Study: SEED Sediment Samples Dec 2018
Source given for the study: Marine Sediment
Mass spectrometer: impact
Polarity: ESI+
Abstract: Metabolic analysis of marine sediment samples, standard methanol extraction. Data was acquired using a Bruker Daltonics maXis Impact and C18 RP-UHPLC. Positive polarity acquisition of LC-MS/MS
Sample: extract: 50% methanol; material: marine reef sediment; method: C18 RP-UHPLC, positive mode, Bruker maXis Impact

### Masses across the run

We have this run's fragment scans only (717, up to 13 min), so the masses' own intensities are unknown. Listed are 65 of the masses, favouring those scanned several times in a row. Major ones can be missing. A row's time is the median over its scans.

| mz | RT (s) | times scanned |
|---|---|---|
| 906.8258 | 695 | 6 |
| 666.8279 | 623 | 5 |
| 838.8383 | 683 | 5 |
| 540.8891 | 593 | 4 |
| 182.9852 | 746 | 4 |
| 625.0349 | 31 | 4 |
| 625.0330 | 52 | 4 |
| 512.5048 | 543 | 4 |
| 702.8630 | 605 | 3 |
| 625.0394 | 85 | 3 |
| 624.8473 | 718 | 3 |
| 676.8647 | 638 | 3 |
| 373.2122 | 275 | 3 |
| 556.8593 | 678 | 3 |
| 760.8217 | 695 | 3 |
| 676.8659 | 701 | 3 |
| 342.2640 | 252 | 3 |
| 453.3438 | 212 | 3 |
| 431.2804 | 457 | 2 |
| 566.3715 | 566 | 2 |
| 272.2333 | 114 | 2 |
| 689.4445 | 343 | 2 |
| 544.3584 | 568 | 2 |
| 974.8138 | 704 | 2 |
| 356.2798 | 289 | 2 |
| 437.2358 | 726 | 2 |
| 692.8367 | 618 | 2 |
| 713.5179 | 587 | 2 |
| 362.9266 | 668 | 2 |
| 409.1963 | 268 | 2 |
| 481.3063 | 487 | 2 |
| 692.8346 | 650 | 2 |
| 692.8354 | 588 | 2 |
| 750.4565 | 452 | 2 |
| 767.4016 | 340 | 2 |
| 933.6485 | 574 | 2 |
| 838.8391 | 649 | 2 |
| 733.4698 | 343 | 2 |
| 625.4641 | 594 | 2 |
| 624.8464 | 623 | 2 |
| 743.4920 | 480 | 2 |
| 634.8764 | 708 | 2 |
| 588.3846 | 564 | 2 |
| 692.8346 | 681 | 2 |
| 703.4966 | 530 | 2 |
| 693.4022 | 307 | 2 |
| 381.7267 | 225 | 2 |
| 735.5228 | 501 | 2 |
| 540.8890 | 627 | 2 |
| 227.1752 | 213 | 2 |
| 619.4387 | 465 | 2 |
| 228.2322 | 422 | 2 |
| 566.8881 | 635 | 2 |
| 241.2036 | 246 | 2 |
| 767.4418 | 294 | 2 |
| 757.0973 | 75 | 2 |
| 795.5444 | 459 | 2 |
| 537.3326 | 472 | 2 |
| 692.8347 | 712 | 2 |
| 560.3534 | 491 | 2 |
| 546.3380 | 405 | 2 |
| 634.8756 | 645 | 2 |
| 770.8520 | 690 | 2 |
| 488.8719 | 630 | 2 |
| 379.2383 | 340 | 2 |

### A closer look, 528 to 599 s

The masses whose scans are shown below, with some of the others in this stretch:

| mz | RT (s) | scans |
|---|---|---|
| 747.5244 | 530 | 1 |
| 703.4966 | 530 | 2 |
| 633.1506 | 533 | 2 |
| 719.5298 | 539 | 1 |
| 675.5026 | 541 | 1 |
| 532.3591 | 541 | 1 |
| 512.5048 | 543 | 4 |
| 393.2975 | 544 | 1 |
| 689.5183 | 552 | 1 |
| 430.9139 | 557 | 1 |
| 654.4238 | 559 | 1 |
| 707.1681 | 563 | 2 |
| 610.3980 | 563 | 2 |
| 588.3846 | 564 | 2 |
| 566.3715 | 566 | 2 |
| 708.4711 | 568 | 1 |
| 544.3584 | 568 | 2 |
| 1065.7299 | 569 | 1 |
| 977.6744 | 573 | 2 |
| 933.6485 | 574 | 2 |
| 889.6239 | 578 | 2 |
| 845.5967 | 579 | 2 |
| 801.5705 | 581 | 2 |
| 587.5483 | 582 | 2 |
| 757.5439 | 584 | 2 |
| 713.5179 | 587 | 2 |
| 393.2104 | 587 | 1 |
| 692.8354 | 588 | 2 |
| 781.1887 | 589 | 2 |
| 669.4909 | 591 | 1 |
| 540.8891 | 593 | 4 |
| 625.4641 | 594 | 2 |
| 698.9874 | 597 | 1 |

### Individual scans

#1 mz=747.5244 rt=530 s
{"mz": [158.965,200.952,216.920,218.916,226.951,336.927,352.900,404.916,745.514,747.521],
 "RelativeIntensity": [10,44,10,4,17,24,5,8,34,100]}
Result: Tentative composition C38H76NaO12+. This scan alone may not settle the call.

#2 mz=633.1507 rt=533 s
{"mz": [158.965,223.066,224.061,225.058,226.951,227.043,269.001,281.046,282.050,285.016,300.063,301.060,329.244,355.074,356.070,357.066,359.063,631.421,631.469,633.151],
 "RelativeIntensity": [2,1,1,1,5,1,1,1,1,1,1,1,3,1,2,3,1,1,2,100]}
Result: Tentative composition C33H31Cl2N4O3S+. This scan alone may not settle the call.
Peaks: m/z 158.965 C4H2ClN3S+•; m/z 223.066 C8H16ClN2OS+; m/z 224.061 C7H15ClN3OS+; m/z 227.043 C9H17Cl2S+; m/z 285.016 C13H6ClN4O2+; m/z 633.151 C33H31Cl2N4O3S+ (precursor)
Candidates for C33H30Cl2N4O3S [M+H]+, with the chance of each: Cc1cc(C)c(C2C(C#N)=C(N)N(c3ccc(Cl)c([N+](=O)[O-])c3)C3=C2C(=O)CC(C)(C)C3)cc1CSc1ccc(Cl)cc1 (0.06); Cc1cc(CSc2ccc(Cl)cc2)c(C)c(C2C(C#N)=C(N)N(c3cc([N+](=O)[O-])ccc3Cl)C3=C2C(=O)CC(C)(C)C3)c1 (0.03); Cc1cc(C)c(C2C(C#N)=C(N)N(c3cc([N+](=O)[O-])ccc3Cl)C3=C2C(=O)CC(C)(C)C3)cc1CSc1ccc(Cl)cc1 (0.03); not listed (0.88)

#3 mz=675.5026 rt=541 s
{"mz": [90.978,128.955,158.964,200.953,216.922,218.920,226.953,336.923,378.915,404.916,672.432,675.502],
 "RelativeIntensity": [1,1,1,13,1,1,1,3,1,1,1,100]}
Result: Likely inorganic or metal-containing ion.

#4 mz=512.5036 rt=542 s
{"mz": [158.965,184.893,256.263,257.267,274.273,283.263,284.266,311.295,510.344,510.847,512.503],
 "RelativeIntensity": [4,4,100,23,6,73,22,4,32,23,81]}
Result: The ion is C32H66NO3+. This scan alone may not settle the call.
Peaks: m/z 256.263 C16H34NO+; m/z 274.273 C16H36NO2+; m/z 283.263 C18H35O2+; m/z 512.503 C32H66NO3+ (precursor)

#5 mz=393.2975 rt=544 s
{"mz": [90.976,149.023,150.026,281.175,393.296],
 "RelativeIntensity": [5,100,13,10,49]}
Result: The ion is C22H42NaO4+.

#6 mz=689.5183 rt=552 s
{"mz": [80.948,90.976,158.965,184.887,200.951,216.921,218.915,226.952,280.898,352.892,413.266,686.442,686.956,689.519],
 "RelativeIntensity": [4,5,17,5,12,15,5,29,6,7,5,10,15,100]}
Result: Likely inorganic or metal-containing ion.

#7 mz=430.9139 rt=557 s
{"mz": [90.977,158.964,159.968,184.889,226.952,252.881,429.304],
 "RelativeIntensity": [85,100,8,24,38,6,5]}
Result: Likely salt cluster ion.

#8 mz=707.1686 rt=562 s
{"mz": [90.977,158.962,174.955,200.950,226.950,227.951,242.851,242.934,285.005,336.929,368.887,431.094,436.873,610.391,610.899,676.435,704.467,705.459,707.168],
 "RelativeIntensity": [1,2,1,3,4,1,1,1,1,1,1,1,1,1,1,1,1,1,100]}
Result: Likely siloxane background ion. This scan alone may not settle the call.

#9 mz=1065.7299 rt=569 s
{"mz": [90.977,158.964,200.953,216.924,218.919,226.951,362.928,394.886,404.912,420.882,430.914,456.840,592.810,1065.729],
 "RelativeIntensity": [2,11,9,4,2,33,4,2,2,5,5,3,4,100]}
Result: Tentative composition C56H105O18+. Another ion of the same compound would help confirm this.

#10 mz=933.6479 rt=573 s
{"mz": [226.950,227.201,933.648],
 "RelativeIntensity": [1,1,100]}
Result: Tentative composition C48H94NaO15+. Another ion of the same compound would help confirm this.

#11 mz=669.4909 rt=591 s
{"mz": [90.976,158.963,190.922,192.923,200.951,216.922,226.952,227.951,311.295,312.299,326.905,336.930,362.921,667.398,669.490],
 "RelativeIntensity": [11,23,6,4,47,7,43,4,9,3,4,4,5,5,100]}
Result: Tentative composition C36H70NaO9+. Another ion of the same compound would help confirm this. Some main peaks are unassigned, so the spectrum may be mixed.

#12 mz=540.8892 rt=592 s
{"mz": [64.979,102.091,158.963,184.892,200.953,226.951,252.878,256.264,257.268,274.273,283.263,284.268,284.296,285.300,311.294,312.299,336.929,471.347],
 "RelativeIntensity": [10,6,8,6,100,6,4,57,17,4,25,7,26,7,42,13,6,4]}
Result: Likely inorganic or metal-containing ion. This scan alone may not settle the call.

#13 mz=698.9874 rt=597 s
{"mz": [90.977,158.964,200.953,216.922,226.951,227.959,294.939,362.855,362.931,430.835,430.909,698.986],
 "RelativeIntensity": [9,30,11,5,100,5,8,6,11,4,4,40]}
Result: Likely inorganic or metal-containing ion.

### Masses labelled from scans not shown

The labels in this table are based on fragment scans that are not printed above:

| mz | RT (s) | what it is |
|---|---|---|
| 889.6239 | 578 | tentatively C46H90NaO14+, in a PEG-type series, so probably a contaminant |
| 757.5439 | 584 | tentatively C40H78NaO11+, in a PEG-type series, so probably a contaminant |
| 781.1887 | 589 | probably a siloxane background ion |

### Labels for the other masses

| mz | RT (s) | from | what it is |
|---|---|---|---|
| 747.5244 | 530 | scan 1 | tentatively C38H76NaO12+ |
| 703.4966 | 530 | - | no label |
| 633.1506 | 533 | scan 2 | tentatively C33H31Cl2N4O3S+ |
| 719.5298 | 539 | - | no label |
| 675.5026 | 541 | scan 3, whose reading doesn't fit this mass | no label |
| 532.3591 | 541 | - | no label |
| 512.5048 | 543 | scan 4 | probably C32H66NO3+ |
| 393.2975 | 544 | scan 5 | probably C22H42NaO4+ |
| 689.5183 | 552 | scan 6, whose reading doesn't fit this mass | no label |
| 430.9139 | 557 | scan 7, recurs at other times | probably a salt cluster ion (perhaps background, or a peak's tail) |
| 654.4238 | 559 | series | probably a PEG-type polymer or detergent, in a series with steps of C2H4O |
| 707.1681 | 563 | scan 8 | probably a siloxane background ion |
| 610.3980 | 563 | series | probably a PEG-type polymer or detergent, in a series with steps of C2H4O |
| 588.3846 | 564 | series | probably a PEG-type polymer or detergent, in a series with steps of C2H4O |
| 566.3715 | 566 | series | probably a PEG-type polymer or detergent, in a series with steps of C2H4O |
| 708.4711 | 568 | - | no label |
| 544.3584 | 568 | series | probably a PEG-type polymer or detergent, in a series with steps of C2H4O |
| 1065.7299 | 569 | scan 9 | tentatively C56H105O18+, in a PEG-type series, so probably a contaminant |
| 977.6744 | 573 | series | probably a PEG-type polymer or detergent, in a series with steps of C2H4O |
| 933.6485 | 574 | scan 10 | tentatively C48H94NaO15+, in a PEG-type series, so probably a contaminant |
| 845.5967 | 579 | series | probably a PEG-type polymer or detergent, in a series with steps of C2H4O |
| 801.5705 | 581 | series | probably a PEG-type polymer or detergent, in a series with steps of C2H4O |
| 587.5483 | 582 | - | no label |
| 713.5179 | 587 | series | probably a PEG-type polymer or detergent, in a series with steps of C2H4O |
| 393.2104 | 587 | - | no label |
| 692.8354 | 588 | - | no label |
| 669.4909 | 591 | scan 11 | tentatively C36H70NaO9+ (the spectrum may be mixed), in a PEG-type series, so probably a contaminant |
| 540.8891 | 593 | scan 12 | probably an inorganic or metal-containing ion |
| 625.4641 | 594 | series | probably a PEG-type polymer or detergent, in a series with steps of C2H4O |
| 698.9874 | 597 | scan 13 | probably an inorganic or metal-containing ion |